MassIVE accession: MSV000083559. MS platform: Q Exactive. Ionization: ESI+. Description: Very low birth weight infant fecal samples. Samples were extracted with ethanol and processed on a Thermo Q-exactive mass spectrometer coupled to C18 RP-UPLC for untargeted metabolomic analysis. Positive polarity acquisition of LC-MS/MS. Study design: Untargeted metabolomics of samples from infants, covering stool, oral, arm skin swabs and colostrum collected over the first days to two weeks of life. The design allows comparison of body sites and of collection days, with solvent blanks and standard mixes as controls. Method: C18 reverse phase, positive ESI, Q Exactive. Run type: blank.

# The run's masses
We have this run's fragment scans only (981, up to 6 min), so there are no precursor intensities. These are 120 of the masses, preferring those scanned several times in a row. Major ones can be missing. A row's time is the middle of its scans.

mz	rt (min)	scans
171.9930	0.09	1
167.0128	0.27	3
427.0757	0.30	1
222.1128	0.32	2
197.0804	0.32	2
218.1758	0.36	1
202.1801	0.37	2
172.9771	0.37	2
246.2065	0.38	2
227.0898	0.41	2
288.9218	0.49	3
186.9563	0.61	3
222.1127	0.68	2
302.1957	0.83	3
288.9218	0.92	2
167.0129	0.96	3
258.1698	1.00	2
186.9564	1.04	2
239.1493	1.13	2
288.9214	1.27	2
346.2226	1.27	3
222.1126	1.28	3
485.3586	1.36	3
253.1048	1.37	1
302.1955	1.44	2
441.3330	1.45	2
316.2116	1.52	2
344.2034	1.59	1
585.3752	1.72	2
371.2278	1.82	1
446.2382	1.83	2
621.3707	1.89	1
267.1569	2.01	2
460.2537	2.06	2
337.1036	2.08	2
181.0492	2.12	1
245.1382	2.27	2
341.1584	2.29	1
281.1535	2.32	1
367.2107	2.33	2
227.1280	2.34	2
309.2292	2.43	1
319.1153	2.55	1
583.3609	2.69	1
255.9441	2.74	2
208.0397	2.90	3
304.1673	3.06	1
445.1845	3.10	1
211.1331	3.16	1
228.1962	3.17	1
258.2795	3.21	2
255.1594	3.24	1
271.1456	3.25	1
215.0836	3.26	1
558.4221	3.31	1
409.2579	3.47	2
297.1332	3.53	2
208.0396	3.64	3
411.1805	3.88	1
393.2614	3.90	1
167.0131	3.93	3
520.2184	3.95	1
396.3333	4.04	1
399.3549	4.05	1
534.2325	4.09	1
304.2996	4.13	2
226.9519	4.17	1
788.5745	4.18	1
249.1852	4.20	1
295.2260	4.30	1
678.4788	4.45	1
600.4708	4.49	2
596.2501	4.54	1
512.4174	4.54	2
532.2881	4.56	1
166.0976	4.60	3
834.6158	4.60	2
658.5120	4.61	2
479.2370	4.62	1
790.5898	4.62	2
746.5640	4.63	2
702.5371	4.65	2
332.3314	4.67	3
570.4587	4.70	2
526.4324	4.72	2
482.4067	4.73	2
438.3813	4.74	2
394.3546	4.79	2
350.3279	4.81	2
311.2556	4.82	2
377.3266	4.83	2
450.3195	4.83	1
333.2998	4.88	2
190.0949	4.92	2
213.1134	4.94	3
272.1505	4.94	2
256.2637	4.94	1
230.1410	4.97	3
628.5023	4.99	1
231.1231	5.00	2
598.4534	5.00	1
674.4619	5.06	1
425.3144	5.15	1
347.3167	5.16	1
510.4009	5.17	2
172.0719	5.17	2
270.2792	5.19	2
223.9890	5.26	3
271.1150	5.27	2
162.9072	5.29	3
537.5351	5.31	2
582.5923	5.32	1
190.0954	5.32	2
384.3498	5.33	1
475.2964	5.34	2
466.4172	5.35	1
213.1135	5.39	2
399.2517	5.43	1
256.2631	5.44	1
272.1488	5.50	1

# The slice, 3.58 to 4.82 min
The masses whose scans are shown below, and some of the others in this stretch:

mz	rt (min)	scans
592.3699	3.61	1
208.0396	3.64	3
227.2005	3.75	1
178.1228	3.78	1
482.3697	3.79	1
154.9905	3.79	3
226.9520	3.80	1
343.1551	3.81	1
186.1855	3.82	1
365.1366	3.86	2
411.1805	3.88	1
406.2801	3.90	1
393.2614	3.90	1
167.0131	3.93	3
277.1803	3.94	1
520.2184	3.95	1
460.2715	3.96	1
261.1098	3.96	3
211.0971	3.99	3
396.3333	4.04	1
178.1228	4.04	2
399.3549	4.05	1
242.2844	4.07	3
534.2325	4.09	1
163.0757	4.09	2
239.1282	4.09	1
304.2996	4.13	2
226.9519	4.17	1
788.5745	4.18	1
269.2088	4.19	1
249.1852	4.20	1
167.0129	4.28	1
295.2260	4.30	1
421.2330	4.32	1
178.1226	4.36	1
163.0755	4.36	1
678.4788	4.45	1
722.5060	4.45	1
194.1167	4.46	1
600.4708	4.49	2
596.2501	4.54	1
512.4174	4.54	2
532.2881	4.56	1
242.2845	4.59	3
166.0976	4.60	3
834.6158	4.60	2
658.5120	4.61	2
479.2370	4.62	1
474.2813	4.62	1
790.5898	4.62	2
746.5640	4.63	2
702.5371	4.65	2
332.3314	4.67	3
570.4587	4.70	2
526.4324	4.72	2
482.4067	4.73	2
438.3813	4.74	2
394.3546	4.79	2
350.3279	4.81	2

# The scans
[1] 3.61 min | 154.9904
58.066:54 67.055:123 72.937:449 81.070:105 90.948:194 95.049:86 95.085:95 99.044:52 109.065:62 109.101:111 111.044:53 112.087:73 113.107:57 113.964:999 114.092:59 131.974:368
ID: Probably not a sample metabolite as such: iron adduct ion, FeC4H7N2O+.

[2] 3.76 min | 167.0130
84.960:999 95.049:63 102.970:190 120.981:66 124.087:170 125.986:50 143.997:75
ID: Likely inorganic or metal-containing ion.

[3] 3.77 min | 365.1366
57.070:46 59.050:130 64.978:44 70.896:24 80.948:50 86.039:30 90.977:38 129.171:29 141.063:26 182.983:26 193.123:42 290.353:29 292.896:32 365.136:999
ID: Composition C20H22NaO5+; not identified further. Another ion of the same compound would help confirm this.

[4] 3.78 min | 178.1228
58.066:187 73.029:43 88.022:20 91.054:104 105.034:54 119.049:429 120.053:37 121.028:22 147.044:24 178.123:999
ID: Composition C11H16NO+; not identified further.
Peak formulas, by exact mass: 178.123 = precursor; 119.049 = C8H7O+; 105.034 = C7H5O+; 91.054 = C7H7+; 58.066 = C3H8N+
Possible structures for C11H16NO [M]+ (probability): (2-formylphenyl)methyl-trimethylazanium, C[N+](C)(C)Cc1ccccc1C=O, p=16%; trimethyl(phenacyl)azanium, C[N+](C)(C)CC(=O)c1ccccc1, p=9%; (3-formylphenyl)methyl-trimethylazanium, C[N+](C)(C)Cc1cccc(C=O)c1, p=6%; none of these, p=69%

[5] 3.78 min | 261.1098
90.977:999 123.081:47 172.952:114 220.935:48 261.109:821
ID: Likely inorganic or metal-containing ion.

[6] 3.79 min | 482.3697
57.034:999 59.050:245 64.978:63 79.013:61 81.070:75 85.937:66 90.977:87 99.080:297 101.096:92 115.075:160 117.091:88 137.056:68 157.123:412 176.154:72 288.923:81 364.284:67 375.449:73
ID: Ion C24H52NO8+, likely [M+NH4]+ of C24H48O8; structure open.
Peak formulas, by exact mass: 364.284 = C22H38NO3+; 157.123 = C9H17O2+; 117.091 = C6H13O2+; 115.075 = C6H11O2+; 101.096 = C6H13O+; 99.080 = C6H11O+; 81.070 = C6H9+; 59.050 = C3H7O+; 57.034 = C3H5O+
Possible structures for C24H48O8 [M+NH4]+ (probability): C=CCOCC(C)OCC(C)OCC(C)OCC(C)OCC(C)OCC(C)OCC(C)O (in silico), p=22%; none of these, p=78%

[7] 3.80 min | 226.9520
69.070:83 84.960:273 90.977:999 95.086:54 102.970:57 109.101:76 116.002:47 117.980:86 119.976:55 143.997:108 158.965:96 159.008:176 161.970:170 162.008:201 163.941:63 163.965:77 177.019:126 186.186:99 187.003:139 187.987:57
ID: Likely salt cluster ion.

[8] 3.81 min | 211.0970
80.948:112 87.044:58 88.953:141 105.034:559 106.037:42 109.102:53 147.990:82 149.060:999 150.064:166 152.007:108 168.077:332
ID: Likely 2-(2-Hydroxyethoxy)ethyl benzoate, O=C(OCCOCCO)c1ccccc1 (C11H14O4, [M+H]+). Class: Benzene and substituted derivatives.
Peak formulas, by exact mass: 149.060 = C9H9O2+; 109.102 = C8H13+; 105.034 = C7H5O+ benzoyl; 87.044 = C4H7O2+
Possible structures for C11H14O4 [M+H]+ (probability): 2-(2-Hydroxyethoxy)ethyl benzoate, O=C(OCCOCCO)c1ccccc1, p=72%; none of these, p=28%

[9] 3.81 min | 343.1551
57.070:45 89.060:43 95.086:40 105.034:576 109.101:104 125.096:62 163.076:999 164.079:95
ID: Tentatively Di(propylene glycol) dibenzoate, CC(COCC(C)OC(=O)c1ccccc1)OC(=O)c1ccccc1 (C20H22O5, [M+H]+).
Peak formulas, by exact mass: 163.076 = C10H11O2+; 125.096 = C8H13O+; 109.101 = C8H13+; 105.034 = C7H5O+; 95.086 = C7H11+; 57.070 = C4H9+
Possible structures for C20H22O5 [M+H]+ (probability): Di(propylene glycol) dibenzoate, CC(COCC(C)OC(=O)c1ccccc1)OC(=O)c1ccccc1, p=59%; 2-(2-benzoyloxypropoxy)propyl benzoate, CC(COC(=O)c1ccccc1)OCC(C)OC(=O)c1ccccc1, p=11%; 3-(3-benzoyloxypropoxy)propyl benzoate, O=C(OCCCOCCCOC(=O)c1ccccc1)c1ccccc1, p=10%; 2-(1-benzoyloxypropan-2-yloxy)propyl benzoate, CC(COC(=O)c1ccccc1)OC(C)COC(=O)c1ccccc1, p=9%; none of these, p=11%

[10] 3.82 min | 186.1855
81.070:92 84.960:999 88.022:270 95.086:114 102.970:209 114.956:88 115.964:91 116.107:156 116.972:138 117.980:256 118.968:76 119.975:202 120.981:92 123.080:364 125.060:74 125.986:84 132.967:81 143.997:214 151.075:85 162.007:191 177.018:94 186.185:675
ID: Ion C11H24NO+, likely [M+H]+ of C11H23NO; structure open. Some main peaks are unassigned, so the spectrum may be mixed.

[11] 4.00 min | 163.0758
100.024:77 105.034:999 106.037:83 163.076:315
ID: Composition C10H11O2+; not identified further. Possibly formed in the source.
Peak formulas, by exact mass: 163.076 = precursor; 105.034 = C7H5O+

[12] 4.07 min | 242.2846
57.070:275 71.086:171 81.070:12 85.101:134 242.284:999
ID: Composition C16H36N+; not identified further. Class: Organonitrogen compounds.
Peak formulas, by exact mass: 242.284 = precursor; 85.101 = C6H13+; 71.086 = C5H11+; 57.070 = C4H9+

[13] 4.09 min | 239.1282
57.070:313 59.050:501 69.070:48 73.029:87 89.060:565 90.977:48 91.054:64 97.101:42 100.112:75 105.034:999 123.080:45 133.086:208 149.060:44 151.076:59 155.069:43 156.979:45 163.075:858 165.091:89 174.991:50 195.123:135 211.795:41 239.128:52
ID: Ion C13H19O4+, likely [M+H]+ of C13H18O4; structure open.
Peak formulas, by exact mass: 239.128 = precursor; 165.091 = C10H13O2+; 163.075 = C10H11O2+; 155.069 = C8H11O3+; 151.076 = C9H11O2+; 149.060 = C9H9O2+; 133.086 = C6H13O3+; 123.080 = C8H11O+; 105.034 = C7H5O+; 97.101 = C7H13+; 91.054 = C7H7+; 89.060 = C4H9O2+; 73.029 = C3H5O2+; 69.070 = C5H9+; 59.050 = C3H7O+; 57.070 = C4H9+
Possible structures for C13H18O4 [M+H]+ (probability): 2-[2-(2-methoxyethoxy)ethoxy]-1-phenylethanone, COCCOCCOCC(=O)c1ccccc1, p=14%; 1-(2-hydroxypropoxy)propan-2-yl benzoate, CC(O)COCC(C)OC(=O)c1ccccc1, p=9%; none of these, p=77%

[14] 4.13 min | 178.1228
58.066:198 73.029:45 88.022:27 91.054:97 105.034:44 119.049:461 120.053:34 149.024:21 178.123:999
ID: Composition C11H16NO+; not identified further.
Peak formulas, by exact mass: 178.123 = precursor; 119.049 = C8H7O+; 105.034 = C7H5O+; 91.054 = C7H7+; 58.066 = C3H8N+
Possible structures for C11H16NO [M]+ (probability): (3-formylphenyl)methyl-trimethylazanium, C[N+](C)(C)Cc1cccc(C=O)c1, p=34%; (2-formylphenyl)methyl-trimethylazanium, C[N+](C)(C)Cc1ccccc1C=O, p=27%; trimethyl(phenacyl)azanium, C[N+](C)(C)CC(=O)c1ccccc1, p=16%; (4-formylphenyl)methyl-trimethylazanium, C[N+](C)(C)Cc1ccc(C=O)cc1, p=4%; none of these, p=19%

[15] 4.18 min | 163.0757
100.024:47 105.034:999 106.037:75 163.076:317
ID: Composition C10H11O2+; not identified further. Possibly formed in the source.
Peak formulas, by exact mass: 163.076 = precursor; 105.034 = C7H5O+

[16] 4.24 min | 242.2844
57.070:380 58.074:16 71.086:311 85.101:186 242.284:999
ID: Composition C16H36N+; not identified further. Class: Organonitrogen compounds.
Peak formulas, by exact mass: 242.284 = precursor; 85.101 = C6H13+; 71.086 = C5H11+; 57.070 = C4H9+

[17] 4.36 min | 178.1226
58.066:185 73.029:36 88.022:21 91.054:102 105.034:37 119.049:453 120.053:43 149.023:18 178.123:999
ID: Composition C11H16NO+; not identified further.
Peak formulas, by exact mass: 178.123 = precursor; 119.049 = C8H7O+; 105.034 = C7H5O+; 91.054 = C7H7+; 58.066 = C3H8N+
Possible structures for C11H16NO [M]+ (probability): (3-formylphenyl)methyl-trimethylazanium, C[N+](C)(C)Cc1cccc(C=O)c1, p=34%; (2-formylphenyl)methyl-trimethylazanium, C[N+](C)(C)Cc1ccccc1C=O, p=27%; trimethyl(phenacyl)azanium, C[N+](C)(C)CC(=O)c1ccccc1, p=16%; (4-formylphenyl)methyl-trimethylazanium, C[N+](C)(C)Cc1ccc(C=O)cc1, p=4%; none of these, p=19%

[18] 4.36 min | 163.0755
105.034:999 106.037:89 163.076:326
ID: Composition C10H11O2+; not identified further. Possibly formed in the source.
Peak formulas, by exact mass: 163.076 = precursor; 105.034 = C7H5O+

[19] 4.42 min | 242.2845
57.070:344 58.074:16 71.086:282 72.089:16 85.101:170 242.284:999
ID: Composition C16H36N+; not identified further. Class: Organonitrogen compounds.
Peak formulas, by exact mass: 242.284 = precursor; 85.101 = C6H13+; 71.086 = C5H11+; 57.070 = C4H9+

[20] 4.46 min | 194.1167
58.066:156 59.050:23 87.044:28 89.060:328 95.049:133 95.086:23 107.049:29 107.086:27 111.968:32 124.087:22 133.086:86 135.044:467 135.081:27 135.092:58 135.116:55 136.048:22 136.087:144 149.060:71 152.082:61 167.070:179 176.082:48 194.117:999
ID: Composition C11H16NO2+; not identified further.
Peak formulas, by exact mass: 194.117 = precursor; 176.082 = C11H12O2+•; 149.060 = C9H9O2+; 135.116 = C10H15+; 135.081 = C9H11O+; 135.044 = C8H7O2+; 107.086 = C8H11+; 107.049 = C7H7O+; 95.086 = C7H11+; 95.049 = C6H7O+; 87.044 = C4H7O2+; 59.050 = C3H7O+; 58.066 = C3H8N+
Possible structures for C11H16NO2 [M]+ (probability): (4-carboxyphenyl)methyl-trimethylazanium, C[N+](C)(C)Cc1ccc(C(=O)O)cc1, p=41%; none of these, p=59%

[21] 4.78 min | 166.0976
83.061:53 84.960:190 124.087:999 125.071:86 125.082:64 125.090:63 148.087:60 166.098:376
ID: Ion C8H12N3O+, likely [M+H]+ of C8H11N3O; structure open.
Peak formulas, by exact mass: 166.098 = precursor; 148.087 = C8H10N3+; 125.071 = C6H9N2O+; 124.087 = C6H10N3+; 83.061 = C4H7N2+
Possible structures for C8H11N3O [M+H]+ (probability): N-(2,4-diaminophenyl)acetamide, CC(=O)Nc1ccc(N)cc1N, p=7%; CC(=O)Nc1cnc(C)nc1C (in silico), p=5%; N-(2,5-dimethylpyrimidin-4-yl)acetamide, CC(=O)Nc1nc(C)ncc1C (in silico), p=3%; none of these, p=85%

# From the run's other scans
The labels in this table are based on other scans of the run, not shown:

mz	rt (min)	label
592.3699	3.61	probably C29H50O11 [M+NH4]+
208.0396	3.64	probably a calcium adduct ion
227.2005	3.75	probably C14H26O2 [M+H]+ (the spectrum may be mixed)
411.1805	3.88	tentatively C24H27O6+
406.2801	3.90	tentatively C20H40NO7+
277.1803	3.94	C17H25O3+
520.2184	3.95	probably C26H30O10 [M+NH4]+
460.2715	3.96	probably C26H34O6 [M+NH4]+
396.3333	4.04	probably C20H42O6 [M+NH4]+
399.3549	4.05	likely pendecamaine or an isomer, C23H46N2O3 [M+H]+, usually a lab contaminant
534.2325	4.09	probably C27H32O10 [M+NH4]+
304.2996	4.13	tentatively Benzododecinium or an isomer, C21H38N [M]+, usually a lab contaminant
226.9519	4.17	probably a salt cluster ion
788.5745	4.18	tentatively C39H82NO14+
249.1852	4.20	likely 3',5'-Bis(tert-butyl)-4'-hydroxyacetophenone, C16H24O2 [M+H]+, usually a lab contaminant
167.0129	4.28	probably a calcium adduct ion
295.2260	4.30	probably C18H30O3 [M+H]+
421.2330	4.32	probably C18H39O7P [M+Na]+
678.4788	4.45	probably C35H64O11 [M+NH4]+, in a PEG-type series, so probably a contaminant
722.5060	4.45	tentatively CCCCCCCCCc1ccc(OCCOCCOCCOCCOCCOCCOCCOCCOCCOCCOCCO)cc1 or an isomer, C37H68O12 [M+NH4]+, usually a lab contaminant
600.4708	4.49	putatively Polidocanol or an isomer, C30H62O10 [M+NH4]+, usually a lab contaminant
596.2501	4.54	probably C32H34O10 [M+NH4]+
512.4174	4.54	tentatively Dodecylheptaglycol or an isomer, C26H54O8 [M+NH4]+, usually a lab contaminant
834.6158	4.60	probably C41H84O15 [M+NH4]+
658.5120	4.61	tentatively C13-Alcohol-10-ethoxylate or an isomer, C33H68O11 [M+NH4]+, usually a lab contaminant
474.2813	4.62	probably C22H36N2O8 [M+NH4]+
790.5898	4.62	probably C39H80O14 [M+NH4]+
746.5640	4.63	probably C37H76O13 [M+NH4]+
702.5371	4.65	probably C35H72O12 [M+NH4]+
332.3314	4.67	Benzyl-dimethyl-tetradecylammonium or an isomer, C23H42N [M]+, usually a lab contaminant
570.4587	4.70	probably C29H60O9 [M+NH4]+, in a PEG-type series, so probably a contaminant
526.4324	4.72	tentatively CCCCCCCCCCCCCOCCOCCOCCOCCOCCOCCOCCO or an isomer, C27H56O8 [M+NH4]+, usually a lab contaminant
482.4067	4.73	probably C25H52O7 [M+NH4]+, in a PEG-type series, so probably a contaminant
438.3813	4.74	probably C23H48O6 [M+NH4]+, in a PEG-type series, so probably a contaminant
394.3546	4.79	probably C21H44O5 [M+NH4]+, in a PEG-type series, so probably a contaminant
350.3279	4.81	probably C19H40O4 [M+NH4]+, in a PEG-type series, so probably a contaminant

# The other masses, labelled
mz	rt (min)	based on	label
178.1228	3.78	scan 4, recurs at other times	C11H16NO+ (perhaps background, or a peak's tail)
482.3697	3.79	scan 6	probably C24H48O8 [M+NH4]+
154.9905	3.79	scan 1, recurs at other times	probably an iron adduct ion (perhaps background, or a peak's tail)
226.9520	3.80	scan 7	probably a salt cluster ion
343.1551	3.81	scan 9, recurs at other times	tentatively Di(propylene glycol) dibenzoate, C20H22O5 [M+H]+, usually a lab contaminant (perhaps background, or a peak's tail)
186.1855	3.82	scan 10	probably C11H23NO [M+H]+ (the spectrum may be mixed)
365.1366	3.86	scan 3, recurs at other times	probably C20H22NaO5+ (perhaps background, or a peak's tail)
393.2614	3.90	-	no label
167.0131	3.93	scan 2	probably an inorganic or metal-containing ion
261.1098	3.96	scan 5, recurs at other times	probably an inorganic or metal-containing ion (perhaps background, or a peak's tail)
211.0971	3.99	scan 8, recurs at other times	likely 2-(2-Hydroxyethoxy)ethyl benzoate, C11H14O4 [M+H]+, usually a lab contaminant (perhaps background, or a peak's tail)
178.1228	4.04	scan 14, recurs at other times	C11H16NO+ (perhaps background, or a peak's tail)
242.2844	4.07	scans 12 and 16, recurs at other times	C16H36N+ (perhaps background, or a peak's tail)
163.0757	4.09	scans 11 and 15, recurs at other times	C10H11O2+ (perhaps background, or a peak's tail)
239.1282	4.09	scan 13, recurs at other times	probably C13H18O4 [M+H]+ (perhaps background, or a peak's tail)
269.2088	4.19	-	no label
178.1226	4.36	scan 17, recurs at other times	C11H16NO+ (perhaps background, or a peak's tail)
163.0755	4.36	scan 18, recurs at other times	C10H11O2+ (perhaps background, or a peak's tail)
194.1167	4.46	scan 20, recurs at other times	C11H16NO2+ (perhaps background, or a peak's tail)
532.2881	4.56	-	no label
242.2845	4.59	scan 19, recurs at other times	C16H36N+ (perhaps background, or a peak's tail)
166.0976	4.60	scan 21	probably C8H11N3O [M+H]+
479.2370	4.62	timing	probably [M+Na]+ of the molecule that gives 474.2813 (C22H36N2O8)

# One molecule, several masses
- At 4.62 min, 2 masses probably come from one molecule, C22H36N2O8: 474.2813 [M+NH4]+ and 479.2370 [M+Na]+.